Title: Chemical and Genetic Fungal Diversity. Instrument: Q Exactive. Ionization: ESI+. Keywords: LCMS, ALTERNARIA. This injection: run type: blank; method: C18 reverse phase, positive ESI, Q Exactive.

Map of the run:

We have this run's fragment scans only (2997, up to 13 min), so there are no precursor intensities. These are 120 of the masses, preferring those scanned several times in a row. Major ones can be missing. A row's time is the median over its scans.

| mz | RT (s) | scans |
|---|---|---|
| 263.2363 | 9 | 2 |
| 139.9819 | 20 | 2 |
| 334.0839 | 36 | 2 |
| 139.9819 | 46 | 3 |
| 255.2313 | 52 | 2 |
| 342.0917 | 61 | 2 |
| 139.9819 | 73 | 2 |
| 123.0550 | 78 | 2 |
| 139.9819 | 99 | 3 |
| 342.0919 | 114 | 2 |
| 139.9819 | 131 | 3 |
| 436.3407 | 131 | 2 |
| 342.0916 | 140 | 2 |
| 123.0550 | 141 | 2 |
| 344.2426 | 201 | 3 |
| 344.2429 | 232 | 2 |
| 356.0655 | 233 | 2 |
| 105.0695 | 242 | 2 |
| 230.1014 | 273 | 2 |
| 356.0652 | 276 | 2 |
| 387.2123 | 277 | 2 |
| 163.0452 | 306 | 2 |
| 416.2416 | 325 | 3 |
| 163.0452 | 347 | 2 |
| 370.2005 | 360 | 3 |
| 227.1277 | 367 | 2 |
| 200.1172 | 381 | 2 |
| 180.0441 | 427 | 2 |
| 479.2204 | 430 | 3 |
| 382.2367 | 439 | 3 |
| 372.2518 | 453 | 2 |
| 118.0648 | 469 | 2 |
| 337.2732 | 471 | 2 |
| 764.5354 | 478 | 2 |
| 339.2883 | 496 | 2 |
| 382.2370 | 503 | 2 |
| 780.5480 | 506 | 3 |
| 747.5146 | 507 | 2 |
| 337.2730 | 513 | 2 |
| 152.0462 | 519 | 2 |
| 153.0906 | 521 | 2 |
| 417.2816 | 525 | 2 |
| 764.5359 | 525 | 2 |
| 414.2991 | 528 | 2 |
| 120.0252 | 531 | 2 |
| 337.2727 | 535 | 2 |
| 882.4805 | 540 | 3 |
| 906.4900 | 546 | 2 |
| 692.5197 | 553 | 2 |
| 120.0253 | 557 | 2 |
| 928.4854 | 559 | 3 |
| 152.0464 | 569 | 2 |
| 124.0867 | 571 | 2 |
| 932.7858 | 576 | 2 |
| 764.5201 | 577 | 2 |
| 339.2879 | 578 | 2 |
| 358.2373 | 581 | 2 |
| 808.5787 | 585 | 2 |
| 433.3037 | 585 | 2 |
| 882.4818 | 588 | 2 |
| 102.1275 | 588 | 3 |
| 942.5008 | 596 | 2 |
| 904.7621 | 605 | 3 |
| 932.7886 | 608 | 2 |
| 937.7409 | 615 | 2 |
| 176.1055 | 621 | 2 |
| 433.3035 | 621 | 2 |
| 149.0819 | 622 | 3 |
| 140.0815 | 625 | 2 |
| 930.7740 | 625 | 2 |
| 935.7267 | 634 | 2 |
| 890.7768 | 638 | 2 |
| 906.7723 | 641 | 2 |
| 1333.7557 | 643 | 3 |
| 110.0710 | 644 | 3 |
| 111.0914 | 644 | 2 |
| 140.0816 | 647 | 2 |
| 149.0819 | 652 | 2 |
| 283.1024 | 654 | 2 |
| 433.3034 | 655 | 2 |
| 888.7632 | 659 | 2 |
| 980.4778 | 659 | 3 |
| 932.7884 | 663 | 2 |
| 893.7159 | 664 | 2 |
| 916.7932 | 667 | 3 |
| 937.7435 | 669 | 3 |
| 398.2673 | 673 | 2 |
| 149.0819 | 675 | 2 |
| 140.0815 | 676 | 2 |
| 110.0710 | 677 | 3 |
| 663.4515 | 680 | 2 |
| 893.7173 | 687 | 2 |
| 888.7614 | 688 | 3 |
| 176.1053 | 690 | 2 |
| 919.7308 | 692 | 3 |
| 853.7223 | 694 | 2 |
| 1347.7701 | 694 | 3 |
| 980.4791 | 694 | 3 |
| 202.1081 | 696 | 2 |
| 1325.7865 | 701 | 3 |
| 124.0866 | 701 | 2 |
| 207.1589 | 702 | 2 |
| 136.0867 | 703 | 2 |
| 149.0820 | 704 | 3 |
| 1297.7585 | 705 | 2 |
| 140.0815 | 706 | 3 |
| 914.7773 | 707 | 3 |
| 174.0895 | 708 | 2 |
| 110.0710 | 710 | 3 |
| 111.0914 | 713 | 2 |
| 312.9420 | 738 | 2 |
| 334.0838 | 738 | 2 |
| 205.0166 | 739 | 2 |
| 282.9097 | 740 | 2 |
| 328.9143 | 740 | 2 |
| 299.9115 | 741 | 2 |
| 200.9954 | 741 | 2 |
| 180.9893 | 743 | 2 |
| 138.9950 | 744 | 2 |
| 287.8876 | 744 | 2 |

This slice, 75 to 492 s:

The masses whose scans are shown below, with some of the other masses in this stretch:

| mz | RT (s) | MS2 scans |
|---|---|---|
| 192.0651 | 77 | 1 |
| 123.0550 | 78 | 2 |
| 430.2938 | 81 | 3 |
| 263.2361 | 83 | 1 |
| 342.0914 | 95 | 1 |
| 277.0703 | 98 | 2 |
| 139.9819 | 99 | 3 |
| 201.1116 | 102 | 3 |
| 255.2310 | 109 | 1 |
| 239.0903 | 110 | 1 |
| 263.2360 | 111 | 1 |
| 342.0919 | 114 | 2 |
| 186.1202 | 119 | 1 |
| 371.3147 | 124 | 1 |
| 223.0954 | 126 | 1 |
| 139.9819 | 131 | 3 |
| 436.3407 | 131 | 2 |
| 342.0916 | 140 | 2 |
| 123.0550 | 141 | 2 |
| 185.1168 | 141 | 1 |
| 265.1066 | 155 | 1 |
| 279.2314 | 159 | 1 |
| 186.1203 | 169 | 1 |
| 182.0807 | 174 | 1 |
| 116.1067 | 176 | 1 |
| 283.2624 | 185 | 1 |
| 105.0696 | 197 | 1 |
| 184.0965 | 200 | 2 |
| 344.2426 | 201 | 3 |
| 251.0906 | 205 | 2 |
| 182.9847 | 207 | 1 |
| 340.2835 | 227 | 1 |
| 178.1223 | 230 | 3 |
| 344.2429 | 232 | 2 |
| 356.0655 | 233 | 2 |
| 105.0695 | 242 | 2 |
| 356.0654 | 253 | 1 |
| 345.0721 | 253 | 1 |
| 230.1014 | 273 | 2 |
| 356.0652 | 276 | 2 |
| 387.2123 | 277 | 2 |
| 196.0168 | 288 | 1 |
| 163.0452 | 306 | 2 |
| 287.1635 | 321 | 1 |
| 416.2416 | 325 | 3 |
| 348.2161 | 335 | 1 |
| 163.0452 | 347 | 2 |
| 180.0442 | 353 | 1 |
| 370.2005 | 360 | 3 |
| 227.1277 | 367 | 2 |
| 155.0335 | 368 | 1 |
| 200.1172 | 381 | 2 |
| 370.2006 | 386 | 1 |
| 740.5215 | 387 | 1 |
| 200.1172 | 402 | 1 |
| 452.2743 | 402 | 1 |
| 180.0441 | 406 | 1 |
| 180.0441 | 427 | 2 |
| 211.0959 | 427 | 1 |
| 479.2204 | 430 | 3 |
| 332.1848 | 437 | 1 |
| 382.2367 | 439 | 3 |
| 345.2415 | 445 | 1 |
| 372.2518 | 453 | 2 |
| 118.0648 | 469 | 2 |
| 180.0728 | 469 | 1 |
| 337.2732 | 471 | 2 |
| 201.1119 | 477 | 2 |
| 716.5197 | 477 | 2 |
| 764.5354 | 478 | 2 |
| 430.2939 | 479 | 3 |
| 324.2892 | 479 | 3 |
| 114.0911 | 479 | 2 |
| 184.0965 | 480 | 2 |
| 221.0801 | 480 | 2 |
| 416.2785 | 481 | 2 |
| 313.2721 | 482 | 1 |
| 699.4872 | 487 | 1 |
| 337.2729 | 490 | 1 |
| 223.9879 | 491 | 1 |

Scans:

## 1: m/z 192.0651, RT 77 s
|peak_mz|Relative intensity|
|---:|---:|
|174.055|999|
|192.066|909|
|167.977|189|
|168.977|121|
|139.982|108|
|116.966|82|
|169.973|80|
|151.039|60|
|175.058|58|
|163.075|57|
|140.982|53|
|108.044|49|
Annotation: The ion is C10H10NO3+. Estimated probability 0.96.
Annotated peaks:
m/z 192.066 C10H10NO3+ precursor
m/z 174.055 C10H8NO2+ loss of H2O
m/z 151.039 C8H7O3+ loss of C2H3N
m/z 108.044 C6H6NO+ loss of C4H4O2

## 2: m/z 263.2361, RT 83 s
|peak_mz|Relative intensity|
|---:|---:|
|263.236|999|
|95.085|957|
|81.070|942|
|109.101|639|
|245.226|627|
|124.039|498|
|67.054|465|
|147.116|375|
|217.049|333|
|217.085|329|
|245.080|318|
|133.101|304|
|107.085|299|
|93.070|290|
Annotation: The ion is C18H31O+. Estimated probability 1.00.
Annotated peaks:
m/z 263.236 C18H31O+ precursor
m/z 245.226 C18H29+ loss of H2O
m/z 147.116 C11H15+
m/z 133.101 C10H13+
m/z 109.101 C8H13+
m/z 107.085 C8H11+
m/z 95.085 C7H11+
m/z 93.070 C7H9+
m/z 81.070 C6H9+
m/z 67.054 C5H7+

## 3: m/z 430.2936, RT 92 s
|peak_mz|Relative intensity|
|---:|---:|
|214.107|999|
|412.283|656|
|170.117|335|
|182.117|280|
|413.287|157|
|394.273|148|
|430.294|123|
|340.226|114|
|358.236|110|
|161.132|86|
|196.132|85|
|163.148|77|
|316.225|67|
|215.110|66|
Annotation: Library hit: C1(C)CC(C)C2C(C=CC(C3(C)OC3C)C2C(=O)c2c(O)c(C(C)CC)n(C)c2O)C1; C26H39NO4; [M+H]+.
Annotated peaks:
m/z 430.294 C26H40NO4+ precursor
m/z 412.283 C26H38NO3+ loss of H2O
m/z 394.273 C26H36NO2+ loss of 2 H2O
m/z 358.236 C22H32NO3+ from *C1C=CC2CC(C)CC(C)C2C1C(=O)c1c(O)c(C(C)CC)n(C)c1O
m/z 340.226 C22H30NO2+ loss of C4H10O2
m/z 214.107 C10H16NO4+
m/z 196.132 C11H18NO2+
m/z 182.117 C10H16NO2+
m/z 170.117 C9H16NO2+ from *c1c(O)c(C(C)CC)n(C)c1O
m/z 163.148 C12H19+
m/z 161.132 C12H17+

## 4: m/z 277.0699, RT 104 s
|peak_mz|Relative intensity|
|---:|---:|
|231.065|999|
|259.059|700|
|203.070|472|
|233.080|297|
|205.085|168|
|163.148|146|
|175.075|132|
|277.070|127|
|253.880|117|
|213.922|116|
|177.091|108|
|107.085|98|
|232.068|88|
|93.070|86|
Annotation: Ion C14H13O6+, likely [M+H]+ of C14H12O6; structure open. Estimated probability 0.96.
Annotated peaks:
m/z 277.070 C14H13O6+ precursor
m/z 259.059 C14H11O5+ loss of H2O
m/z 233.080 C13H13O4+ loss of CO2
m/z 231.065 C13H11O4+ loss of CH2O2
m/z 205.085 C12H13O3+ loss of C2O3
m/z 203.070 C12H11O3+ loss of C2H2O3
m/z 177.091 C11H13O2+ loss of C3O4
m/z 175.075 C11H11O2+
m/z 93.070 C7H9+

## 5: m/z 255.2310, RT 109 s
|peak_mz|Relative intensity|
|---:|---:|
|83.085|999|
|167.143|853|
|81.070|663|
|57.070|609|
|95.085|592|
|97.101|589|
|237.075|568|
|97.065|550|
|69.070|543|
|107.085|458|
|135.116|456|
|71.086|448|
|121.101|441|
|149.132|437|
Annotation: The ion is C16H31O2+. Estimated probability 1.00. Likely class: Fatty Acyls.
Annotated peaks:
m/z 167.143 C11H19O+ loss of C5H12O
m/z 135.116 C10H15+
m/z 121.101 C9H13+
m/z 107.085 C8H11+
m/z 97.101 C7H13+
m/z 97.065 C6H9O+
m/z 95.085 C7H11+
m/z 83.085 C6H11+
m/z 81.070 C6H9+
m/z 71.086 C5H11+
m/z 69.070 C5H9+
m/z 57.070 C4H9+

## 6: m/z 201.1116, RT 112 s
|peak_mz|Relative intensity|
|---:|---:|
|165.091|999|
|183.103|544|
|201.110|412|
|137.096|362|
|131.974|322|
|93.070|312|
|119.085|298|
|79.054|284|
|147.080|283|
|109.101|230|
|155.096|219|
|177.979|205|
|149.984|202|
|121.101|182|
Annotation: Ion C10H17O4+, likely [M+H]+ of C10H16O4; structure open. Estimated probability 0.91.
Annotated peaks:
m/z 201.110 C10H17O4+ precursor
m/z 165.091 C10H13O2+ loss of 2 H2O
m/z 147.080 C10H11O+ loss of 3 H2O
m/z 137.096 C9H13O+ loss of CH2O2 + H2O
m/z 121.101 C9H13+ loss of CH4O4
m/z 119.085 C9H11+
m/z 109.101 C8H13+ loss of C2H4O4
m/z 93.070 C7H9+
m/z 79.054 C6H7+

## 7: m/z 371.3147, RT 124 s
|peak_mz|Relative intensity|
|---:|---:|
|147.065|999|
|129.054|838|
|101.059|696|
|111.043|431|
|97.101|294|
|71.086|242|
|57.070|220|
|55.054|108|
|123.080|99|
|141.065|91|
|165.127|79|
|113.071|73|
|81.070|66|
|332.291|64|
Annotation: Formula C22H42O4, ion [M+H]+. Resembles Di(2-ethylhexyl) adipate (C(CC)CC(CC)COC(=O)CCCCC(=O)OCC(CC)CCCC) but not peak for peak; possibly an isomer.
Annotated peaks:
m/z 147.065 C6H11O4+
m/z 129.054 C6H9O3+
m/z 111.043 C6H7O2+
m/z 101.059 C5H9O2+
m/z 71.086 C5H11+
m/z 57.070 C4H9+
m/z 55.054 C4H7+

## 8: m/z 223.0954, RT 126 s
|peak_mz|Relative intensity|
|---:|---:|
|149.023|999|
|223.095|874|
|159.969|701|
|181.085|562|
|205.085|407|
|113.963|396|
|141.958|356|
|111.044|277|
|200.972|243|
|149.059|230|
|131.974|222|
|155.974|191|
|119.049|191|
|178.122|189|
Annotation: Ion C12H15O4+, likely [M+H]+ of C12H14O4; structure open. Estimated probability 0.99.
Annotated peaks:
m/z 223.095 C12H15O4+ precursor
m/z 205.085 C12H13O3+ loss of H2O
m/z 181.085 C10H13O3+ loss of C2H2O
m/z 149.059 C9H9O2+ loss of C3H6O2
m/z 149.023 C8H5O3+ loss of C4H10O
m/z 119.049 C8H7O+
m/z 111.044 C6H7O2+

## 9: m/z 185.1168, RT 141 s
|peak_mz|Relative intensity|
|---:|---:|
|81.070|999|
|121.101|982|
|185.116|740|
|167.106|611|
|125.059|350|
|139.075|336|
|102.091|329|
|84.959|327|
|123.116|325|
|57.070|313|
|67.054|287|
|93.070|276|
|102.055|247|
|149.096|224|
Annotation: Ion C10H17O3+, likely [M+H]+ of C10H16O3; structure open. Estimated probability 0.96.
Annotated peaks:
m/z 185.116 C10H17O3+ precursor
m/z 167.106 C10H15O2+ loss of H2O
m/z 149.096 C10H13O+ loss of 2 H2O
m/z 139.075 C8H11O2+ loss of C2H6O
m/z 125.059 C7H9O2+ loss of C3H8O
m/z 123.116 C9H15+ loss of CH2O3
m/z 121.101 C9H13+ loss of CH2O2 + H2O
m/z 93.070 C7H9+ loss of C3H8O3
m/z 81.070 C6H9+
m/z 67.054 C5H7+
m/z 57.070 C4H9+

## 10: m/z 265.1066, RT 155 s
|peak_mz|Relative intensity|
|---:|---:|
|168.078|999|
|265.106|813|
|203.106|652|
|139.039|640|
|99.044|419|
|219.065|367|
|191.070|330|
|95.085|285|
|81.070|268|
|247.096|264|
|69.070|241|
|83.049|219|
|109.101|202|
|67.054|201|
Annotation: The ion is C14H17O5+. Estimated probability 1.00.
Annotated peaks:
m/z 265.106 C14H17O5+ precursor
m/z 247.096 C14H15O4+ loss of H2O
m/z 219.065 C12H11O4+ loss of C2H6O
m/z 203.106 C13H15O2+ loss of CH2O3
m/z 191.070 C11H11O3+ loss of C3H6O2
m/z 168.078 C9H12O3+•
m/z 139.039 C7H7O3+
m/z 109.101 C8H13+
m/z 99.044 C5H7O2+
m/z 95.085 C7H11+
m/z 83.049 C5H7O+
m/z 81.070 C6H9+
m/z 69.070 C5H9+
m/z 67.054 C5H7+

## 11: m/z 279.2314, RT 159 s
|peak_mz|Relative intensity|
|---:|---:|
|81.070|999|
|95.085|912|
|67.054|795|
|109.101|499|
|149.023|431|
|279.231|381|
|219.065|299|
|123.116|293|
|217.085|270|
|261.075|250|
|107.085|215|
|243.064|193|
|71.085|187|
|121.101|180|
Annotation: The ion is C18H31O2+. Estimated probability 1.00.
Annotated peaks:
m/z 279.231 C18H31O2+ precursor
m/z 123.116 C9H15+
m/z 121.101 C9H13+
m/z 109.101 C8H13+
m/z 107.085 C8H11+
m/z 95.085 C7H11+
m/z 81.070 C6H9+
m/z 71.085 C5H11+
m/z 67.054 C5H7+

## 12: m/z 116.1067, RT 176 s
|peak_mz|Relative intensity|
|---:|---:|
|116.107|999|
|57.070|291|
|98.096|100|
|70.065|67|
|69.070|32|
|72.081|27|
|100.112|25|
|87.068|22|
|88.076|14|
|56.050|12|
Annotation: The ion is C6H14NO+. Estimated probability 1.00.
Annotated peaks:
m/z 116.107 C6H14NO+ precursor
m/z 98.096 C6H12N+ loss of H2O
m/z 88.076 C4H10NO+ loss of C2H4
m/z 72.081 C4H10N+ loss of C2H4O
m/z 70.065 C4H8N+ loss of C2H6O
m/z 69.070 C5H9+ loss of CH5NO
m/z 57.070 C4H9+ loss of C2H5NO
m/z 56.050 C3H6N+ loss of C3H8O

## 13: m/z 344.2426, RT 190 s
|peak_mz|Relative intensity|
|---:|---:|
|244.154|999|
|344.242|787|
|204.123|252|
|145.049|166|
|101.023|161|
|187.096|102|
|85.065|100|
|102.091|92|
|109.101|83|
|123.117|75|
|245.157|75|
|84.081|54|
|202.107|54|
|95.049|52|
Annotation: Ion C18H34NO5+, likely [M+H]+ of C18H33NO5; structure open. Estimated probability 0.99.
Annotated peaks:
m/z 344.242 C18H34NO5+ precursor
m/z 244.154 C12H22NO4+
m/z 204.123 C9H18NO4+
m/z 202.107 C9H16NO4+
m/z 187.096 C9H15O4+
m/z 145.049 C6H9O4+
m/z 123.117 C9H15+
m/z 109.101 C8H13+
m/z 102.091 C5H12NO+
m/z 101.023 C4H5O3+
m/z 95.049 C6H7O+
m/z 85.065 C5H9O+
m/z 84.081 C5H10N+
Possible structures for C18H33NO5 [M+H]+ (probability):
CC(C)OC(=O)CCC(=O)OCCN1C(C)(C)CC(O)CC1(C)C (in silico) 0.08
COC(C)C(=O)CCC(=O)OCCN1C(C)(C)CC(O)CC1(C)C 0.06
CCCOC(=O)CCC(=O)OCCN1C(C)(C)CC(O)CC1(C)C (in silico) 0.04
not listed 0.82

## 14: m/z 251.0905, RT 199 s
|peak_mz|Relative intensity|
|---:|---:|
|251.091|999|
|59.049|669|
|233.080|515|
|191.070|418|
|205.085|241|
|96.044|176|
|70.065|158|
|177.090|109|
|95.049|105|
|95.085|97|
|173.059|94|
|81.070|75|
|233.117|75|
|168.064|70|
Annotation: Best formula C13H14O5 as [M+H]+; not identified further.
Annotated peaks:
m/z 251.091 C13H15O5+ precursor
m/z 233.080 C13H13O4+ loss of H2O
m/z 205.085 C12H13O3+ loss of CH2O2
m/z 191.070 C11H11O3+ loss of C2H4O2
m/z 177.090 C11H13O2+ loss of C2H2O3
m/z 173.059 C11H9O2+ loss of C2H6O3
m/z 95.085 C7H11+
m/z 95.049 C6H7O+
m/z 81.070 C6H9+
m/z 59.049 C3H7O+

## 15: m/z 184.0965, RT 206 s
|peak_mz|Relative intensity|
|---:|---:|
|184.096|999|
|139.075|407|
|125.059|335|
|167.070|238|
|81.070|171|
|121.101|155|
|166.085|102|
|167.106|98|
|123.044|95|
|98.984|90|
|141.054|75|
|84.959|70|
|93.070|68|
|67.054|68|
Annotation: The ion is C9H14NO3+. Estimated probability 1.00.
Annotated peaks:
m/z 184.096 C9H14NO3+ precursor
m/z 167.070 C9H11O3+ loss of NH3
m/z 166.085 C9H12NO2+ loss of H2O
m/z 141.054 C7H9O3+ loss of C2H5N
m/z 139.075 C8H11O2+ loss of CH3NO
m/z 125.059 C7H9O2+ loss of C2H5NO
m/z 123.044 C7H7O2+ loss of C2H7NO
m/z 93.070 C7H9+ loss of C2H5NO3
m/z 81.070 C6H9+
m/z 67.054 C5H7+

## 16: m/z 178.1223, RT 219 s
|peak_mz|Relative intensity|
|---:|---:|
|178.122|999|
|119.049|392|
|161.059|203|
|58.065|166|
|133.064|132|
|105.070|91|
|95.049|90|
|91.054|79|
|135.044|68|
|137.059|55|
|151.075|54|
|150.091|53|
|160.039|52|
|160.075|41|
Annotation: The ion is C11H16NO+. Estimated probability 0.96.
Annotated peaks:
m/z 178.122 C11H16NO+ precursor
m/z 150.091 C9H12NO+ loss of C2H4
m/z 133.064 C9H9O+ loss of C2H7N
m/z 119.049 C8H7O+ loss of C3H9N
m/z 105.070 C8H9+ loss of C3H7NO
m/z 95.049 C6H7O+ loss of C5H9N
m/z 91.054 C7H7+ loss of C4H9NO
m/z 58.065 C3H8N+
Possible structures for C11H16NO [M]+ (probability):
(2-formylphenyl)methyl-trimethylazanium, C[N+](C)(C)Cc1ccccc1C=O 0.25
trimethyl(phenacyl)azanium, C[N+](C)(C)CC(=O)c1ccccc1 0.04
(3-formylphenyl)methyl-trimethylazanium, C[N+](C)(C)Cc1cccc(C=O)c1 0.03
not listed 0.68

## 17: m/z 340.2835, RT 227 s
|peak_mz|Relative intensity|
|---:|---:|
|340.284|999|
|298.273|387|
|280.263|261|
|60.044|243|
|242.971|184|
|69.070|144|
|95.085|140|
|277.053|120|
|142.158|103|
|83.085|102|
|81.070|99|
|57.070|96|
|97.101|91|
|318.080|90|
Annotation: The ion is C20H38NO3+. Estimated probability 0.99.
Annotated peaks:
m/z 340.284 C20H38NO3+ precursor
m/z 298.273 C18H36NO2+ loss of C2H2O
m/z 280.263 C18H34NO+ loss of C2H4O2
m/z 142.158 C9H20N+
m/z 97.101 C7H13+
m/z 95.085 C7H11+
m/z 83.085 C6H11+
m/z 81.070 C6H9+
m/z 69.070 C5H9+
m/z 60.044 C2H6NO+
m/z 57.070 C4H9+

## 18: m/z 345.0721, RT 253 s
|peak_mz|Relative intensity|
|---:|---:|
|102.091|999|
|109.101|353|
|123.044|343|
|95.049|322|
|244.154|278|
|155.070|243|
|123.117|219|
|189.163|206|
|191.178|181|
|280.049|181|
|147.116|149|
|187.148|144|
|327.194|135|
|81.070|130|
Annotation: Small ions: 155.070 C8H11O3+, 123.117 C9H15+, 123.044 C7H7O2+, 109.101 C8H13+, 102.091 C5H12NO+, 95.049 C6H7O+, 81.070 C6H9+. Ranked ion formulas (unconfirmed): C11H18N2NaO7S+ 0.12.

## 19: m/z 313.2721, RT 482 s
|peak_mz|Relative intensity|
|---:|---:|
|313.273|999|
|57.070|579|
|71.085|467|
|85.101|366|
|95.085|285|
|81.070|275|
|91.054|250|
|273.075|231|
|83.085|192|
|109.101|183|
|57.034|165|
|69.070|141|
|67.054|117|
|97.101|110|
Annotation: The ion is C19H37O3+. Estimated probability 1.00. Likely class: Glycerolipids.
Annotated peaks:
m/z 313.273 C19H37O3+ precursor
m/z 109.101 C8H13+
m/z 97.101 C7H13+
m/z 95.085 C7H11+
m/z 91.054 C7H7+
m/z 85.101 C6H13+
m/z 83.085 C6H11+
m/z 81.070 C6H9+
m/z 71.085 C5H11+
m/z 69.070 C5H9+
m/z 67.054 C5H7+
m/z 57.070 C4H9+
m/z 57.034 C3H5O+

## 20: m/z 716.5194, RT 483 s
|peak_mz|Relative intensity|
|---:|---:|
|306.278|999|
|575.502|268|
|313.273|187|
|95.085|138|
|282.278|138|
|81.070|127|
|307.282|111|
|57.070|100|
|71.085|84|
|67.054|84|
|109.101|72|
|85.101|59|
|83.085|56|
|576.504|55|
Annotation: [M+H]+ of PE 34:2, C39H74NO8P. Estimated probability 0.96.
Annotated peaks:
m/z 575.502 C37H67O4+
m/z 313.273 C19H37O3+
m/z 306.278 C20H36NO+
m/z 282.278 C18H36NO+
m/z 109.101 C8H13+
m/z 95.085 C7H11+
m/z 85.101 C6H13+
m/z 83.085 C6H11+
m/z 81.070 C6H9+
m/z 71.085 C5H11+
m/z 67.054 C5H7+
m/z 57.070 C4H9+

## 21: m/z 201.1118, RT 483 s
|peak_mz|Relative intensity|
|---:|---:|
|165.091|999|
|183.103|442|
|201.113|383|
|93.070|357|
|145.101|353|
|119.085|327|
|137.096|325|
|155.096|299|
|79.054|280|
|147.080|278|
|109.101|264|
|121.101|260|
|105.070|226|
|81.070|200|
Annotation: Ion C10H17O4+, likely [M+H]+ of C10H16O4; structure open. Estimated probability 0.91.
Annotated peaks:
m/z 201.113 C10H17O4+ precursor
m/z 165.091 C10H13O2+ loss of 2 H2O
m/z 147.080 C10H11O+ loss of 3 H2O
m/z 137.096 C9H13O+ loss of CH2O2 + H2O
m/z 121.101 C9H13+ loss of CH4O4
m/z 119.085 C9H11+
m/z 109.101 C8H13+ loss of C2H4O4
m/z 105.070 C8H9+
m/z 93.070 C7H9+
m/z 81.070 C6H9+
m/z 79.054 C6H7+

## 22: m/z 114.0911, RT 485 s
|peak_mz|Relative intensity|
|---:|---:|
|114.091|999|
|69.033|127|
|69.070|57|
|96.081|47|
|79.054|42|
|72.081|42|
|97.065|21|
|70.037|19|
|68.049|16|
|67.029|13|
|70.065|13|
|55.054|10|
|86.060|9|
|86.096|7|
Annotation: The ion is C6H12NO+. Estimated probability 1.00.
Annotated peaks:
m/z 114.091 C6H12NO+ precursor
m/z 97.065 C6H9O+ loss of NH3
m/z 96.081 C6H10N+ loss of H2O
m/z 86.096 C5H12N+ loss of CO
m/z 86.060 C4H8NO+ loss of C2H4
m/z 79.054 C6H7+ loss of H2O + NH3
m/z 72.081 C4H10N+ loss of C2H2O
m/z 70.065 C4H8N+ loss of C2H4O
m/z 69.070 C5H9+ loss of CH3NO
m/z 69.033 C4H5O+ loss of C2H7N
m/z 68.049 C4H6N+ loss of C2H6O
m/z 55.054 C4H7+ loss of C2H5NO

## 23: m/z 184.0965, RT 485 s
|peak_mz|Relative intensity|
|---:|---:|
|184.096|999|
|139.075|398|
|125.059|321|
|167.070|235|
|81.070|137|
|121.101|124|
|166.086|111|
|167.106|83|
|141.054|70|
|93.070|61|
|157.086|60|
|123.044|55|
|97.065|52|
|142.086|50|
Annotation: The ion is C9H14NO3+. Estimated probability 1.00.
Annotated peaks:
m/z 184.096 C9H14NO3+ precursor
m/z 167.070 C9H11O3+ loss of NH3
m/z 166.086 C9H12NO2+ loss of H2O
m/z 157.086 C8H13O3+ loss of HCN
m/z 142.086 C7H12NO2+ loss of C2H2O
m/z 141.054 C7H9O3+ loss of C2H5N
m/z 139.075 C8H11O2+ loss of CH3NO
m/z 125.059 C7H9O2+ loss of C2H5NO
m/z 123.044 C7H7O2+ loss of C2H7NO
m/z 97.065 C6H9O+ loss of C3H5NO2
m/z 93.070 C7H9+ loss of C2H5NO3
m/z 81.070 C6H9+
Possible structures for C9H13NO3 [M+H]+ (probability):
3-Aipta, CC(=O)C1=C(O)C(C(C)C)NC1=O 0.18
not listed 0.82

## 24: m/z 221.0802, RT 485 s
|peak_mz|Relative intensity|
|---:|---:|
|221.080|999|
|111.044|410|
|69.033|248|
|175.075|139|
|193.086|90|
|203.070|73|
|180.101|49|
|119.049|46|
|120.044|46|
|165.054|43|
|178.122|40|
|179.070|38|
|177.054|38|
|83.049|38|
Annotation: The ion is C12H13O4+. Possibly formed in the source. Estimated probability 0.99.
Annotated peaks:
m/z 221.080 C12H13O4+ precursor
m/z 203.070 C12H11O3+ loss of H2O
m/z 193.086 C11H13O3+ loss of CO
m/z 179.070 C10H11O3+ loss of C2H2O
m/z 177.054 C10H9O3+ loss of C2H4O
m/z 175.075 C11H11O2+ loss of CH2O2
m/z 165.054 C9H9O3+ loss of C3H4O
m/z 119.049 C8H7O+
m/z 111.044 C6H7O2+
m/z 83.049 C5H7O+
m/z 69.033 C4H5O+

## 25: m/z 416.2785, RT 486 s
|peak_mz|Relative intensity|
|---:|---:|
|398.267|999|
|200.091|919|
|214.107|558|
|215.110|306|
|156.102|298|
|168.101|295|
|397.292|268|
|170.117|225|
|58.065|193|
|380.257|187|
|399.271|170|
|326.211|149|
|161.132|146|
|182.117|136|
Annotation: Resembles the [M+H]+ spectrum of a known compound (CCC(C)c1c(O)c(C(=O)C2C3C(C)CC(C)CC3C=CC2C2(C)OC2C)c(O)n1C, m/z 430.2952); the precursor differs by -CH2. Likely C25H37NO4, observed as [M+H]+. The formula is firmer than the structure.
Annotated peaks:
m/z 398.267 C25H36NO3+ loss of H2O
m/z 380.257 C25H34NO2+ loss of 2 H2O
m/z 326.211 C21H28NO2+ loss of C4H10O2
m/z 214.107 C10H16NO4+
m/z 200.091 C9H14NO4+
m/z 182.117 C10H16NO2+
m/z 170.117 C9H16NO2+
m/z 168.101 C9H14NO2+
m/z 161.132 C12H17+
m/z 156.102 C8H14NO2+

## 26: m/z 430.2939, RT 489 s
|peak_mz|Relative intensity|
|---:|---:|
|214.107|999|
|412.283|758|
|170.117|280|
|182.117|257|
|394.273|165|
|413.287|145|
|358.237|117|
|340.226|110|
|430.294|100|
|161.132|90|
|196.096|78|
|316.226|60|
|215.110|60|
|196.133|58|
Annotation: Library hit: CCC(C)c1c(O)c(C(=O)C2C3C(C)CC(C)CC3C=CC2C2(C)OC2C)c(O)n1C; C26H39NO4; [M+H]+.
Annotated peaks:
m/z 430.294 C26H40NO4+ precursor
m/z 412.283 C26H38NO3+ loss of H2O
m/z 394.273 C26H36NO2+ loss of 2 H2O
m/z 358.237 C22H32NO3+ from *C1C=CC2CC(C)CC(C)C2C1C(=O)c1c(O)c(C(C)CC)n(C)c1O
m/z 340.226 C22H30NO2+ loss of C4H10O2
m/z 316.226 C20H30NO2+
m/z 214.107 C10H16NO4+
m/z 196.133 C11H18NO2+
m/z 196.096 C10H14NO3+ from *C(=O)c1c(O)c(C(C)CC)n(C)c1O
m/z 182.117 C10H16NO2+
m/z 170.117 C9H16NO2+ from *c1c(O)c(C(C)CC)n(C)c1O
m/z 161.132 C12H17+

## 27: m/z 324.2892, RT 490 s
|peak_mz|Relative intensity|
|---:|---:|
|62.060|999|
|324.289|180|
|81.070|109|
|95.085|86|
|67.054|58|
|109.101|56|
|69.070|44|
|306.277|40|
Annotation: [M+H]+ of NAE 18:2, C20H37NO2. Estimated probability 0.98.
Annotated peaks:
m/z 324.289 C20H38NO2+ precursor
m/z 109.101 C8H13+
m/z 95.085 C7H11+
m/z 81.070 C6H9+
m/z 69.070 C5H9+
m/z 67.054 C5H7+
m/z 62.060 C2H8NO+

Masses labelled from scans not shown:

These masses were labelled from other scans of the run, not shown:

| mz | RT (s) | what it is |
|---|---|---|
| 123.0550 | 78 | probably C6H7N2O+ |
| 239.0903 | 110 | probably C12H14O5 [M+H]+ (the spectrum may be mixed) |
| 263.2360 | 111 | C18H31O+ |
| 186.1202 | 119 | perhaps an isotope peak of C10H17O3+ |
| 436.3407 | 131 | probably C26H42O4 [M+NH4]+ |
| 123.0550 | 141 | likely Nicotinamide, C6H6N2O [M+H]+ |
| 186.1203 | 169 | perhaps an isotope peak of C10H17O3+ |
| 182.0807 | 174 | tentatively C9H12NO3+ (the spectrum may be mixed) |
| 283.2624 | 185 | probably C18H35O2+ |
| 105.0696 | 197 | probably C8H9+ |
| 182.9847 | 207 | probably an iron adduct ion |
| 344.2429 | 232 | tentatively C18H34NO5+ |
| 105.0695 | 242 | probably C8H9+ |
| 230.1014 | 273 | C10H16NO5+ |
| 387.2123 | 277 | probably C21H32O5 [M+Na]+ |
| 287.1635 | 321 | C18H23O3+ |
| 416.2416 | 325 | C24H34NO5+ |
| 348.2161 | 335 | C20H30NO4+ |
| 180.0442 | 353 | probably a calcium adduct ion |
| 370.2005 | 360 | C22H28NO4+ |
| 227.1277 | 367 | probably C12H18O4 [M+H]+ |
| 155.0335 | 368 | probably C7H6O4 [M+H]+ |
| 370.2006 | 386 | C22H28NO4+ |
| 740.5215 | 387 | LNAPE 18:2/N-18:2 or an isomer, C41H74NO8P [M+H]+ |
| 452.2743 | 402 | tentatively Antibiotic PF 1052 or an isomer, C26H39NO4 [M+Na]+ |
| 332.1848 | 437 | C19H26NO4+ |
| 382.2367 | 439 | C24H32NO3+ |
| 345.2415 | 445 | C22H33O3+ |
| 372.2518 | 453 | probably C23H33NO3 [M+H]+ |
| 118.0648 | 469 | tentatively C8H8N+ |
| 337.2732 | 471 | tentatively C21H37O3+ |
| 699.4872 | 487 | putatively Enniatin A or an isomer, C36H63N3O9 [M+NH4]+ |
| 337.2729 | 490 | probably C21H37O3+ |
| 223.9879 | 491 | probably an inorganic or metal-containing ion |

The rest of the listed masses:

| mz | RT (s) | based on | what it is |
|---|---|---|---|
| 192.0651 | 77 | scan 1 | C10H10NO3+ |
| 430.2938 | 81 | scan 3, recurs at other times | putatively CCC(C)c1c(O)c(C(=O)C2C3C(C)CC(C)CC3C=CC2C2(C)OC2C)c(O)n1C, C26H39NO4 [M+H]+ (perhaps background, or a peak's tail) |
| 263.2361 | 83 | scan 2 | C18H31O+ |
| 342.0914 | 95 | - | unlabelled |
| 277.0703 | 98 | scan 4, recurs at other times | probably C14H12O6 [M+H]+ (perhaps background, or a peak's tail) |
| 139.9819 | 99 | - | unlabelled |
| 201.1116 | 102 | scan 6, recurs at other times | probably C10H16O4 [M+H]+ (perhaps background, or a peak's tail) |
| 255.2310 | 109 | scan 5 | C16H31O2+ |
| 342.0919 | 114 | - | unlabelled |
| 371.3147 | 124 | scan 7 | tentatively Di(2-ethylhexyl) adipate or an isomer, C22H42O4 [M+H]+, usually a lab contaminant |
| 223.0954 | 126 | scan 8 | probably C12H14O4 [M+H]+ |
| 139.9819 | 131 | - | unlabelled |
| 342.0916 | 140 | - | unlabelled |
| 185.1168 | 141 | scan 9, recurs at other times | probably C10H16O3 [M+H]+ (perhaps background, or a peak's tail) |
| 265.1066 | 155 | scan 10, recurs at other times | C14H17O5+ (perhaps background, or a peak's tail) |
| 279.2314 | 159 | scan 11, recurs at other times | C18H31O2+ (perhaps background, or a peak's tail) |
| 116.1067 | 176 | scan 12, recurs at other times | C6H14NO+ (perhaps background, or a peak's tail) |
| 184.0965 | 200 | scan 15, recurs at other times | C9H14NO3+ (perhaps background, or a peak's tail) |
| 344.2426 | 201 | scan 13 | probably C18H33NO5 [M+H]+ |
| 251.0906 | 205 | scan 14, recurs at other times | probably C13H14O5 [M+H]+ (perhaps background, or a peak's tail) |
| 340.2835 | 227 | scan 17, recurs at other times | C20H38NO3+ (perhaps background, or a peak's tail) |
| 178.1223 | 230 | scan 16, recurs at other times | C11H16NO+ (perhaps background, or a peak's tail) |
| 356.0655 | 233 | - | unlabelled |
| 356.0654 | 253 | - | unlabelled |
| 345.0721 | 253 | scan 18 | unlabelled |
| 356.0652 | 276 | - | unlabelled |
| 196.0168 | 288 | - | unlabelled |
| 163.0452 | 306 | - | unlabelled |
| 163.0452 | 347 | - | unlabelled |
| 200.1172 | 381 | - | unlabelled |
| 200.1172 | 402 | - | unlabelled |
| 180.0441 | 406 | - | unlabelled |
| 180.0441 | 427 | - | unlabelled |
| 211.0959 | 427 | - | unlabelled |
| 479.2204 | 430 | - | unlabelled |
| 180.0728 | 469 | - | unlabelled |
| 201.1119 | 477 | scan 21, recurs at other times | probably C10H16O4 [M+H]+ (perhaps background, or a peak's tail) |
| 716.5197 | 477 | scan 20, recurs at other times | PE 34:2, C39H74NO8P [M+H]+ (perhaps background, or a peak's tail) |
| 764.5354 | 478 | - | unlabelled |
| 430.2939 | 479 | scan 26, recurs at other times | putatively CCC(C)c1c(O)c(C(=O)C2C3C(C)CC(C)CC3C=CC2C2(C)OC2C)c(O)n1C, C26H39NO4 [M+H]+ (perhaps background, or a peak's tail) |
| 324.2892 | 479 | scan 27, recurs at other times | NAE 18:2, C20H37NO2 [M+H]+ (perhaps background, or a peak's tail) |
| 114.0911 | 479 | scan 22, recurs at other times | C6H12NO+ (perhaps background, or a peak's tail) |
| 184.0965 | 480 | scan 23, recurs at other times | C9H14NO3+ (perhaps background, or a peak's tail) |
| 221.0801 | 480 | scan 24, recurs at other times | C12H13O4+ (perhaps background, or a peak's tail) |
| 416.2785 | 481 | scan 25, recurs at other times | probably C25H37NO4 [M+H]+ (perhaps background, or a peak's tail) |
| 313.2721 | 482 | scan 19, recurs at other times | C19H37O3+ (perhaps background, or a peak's tail) |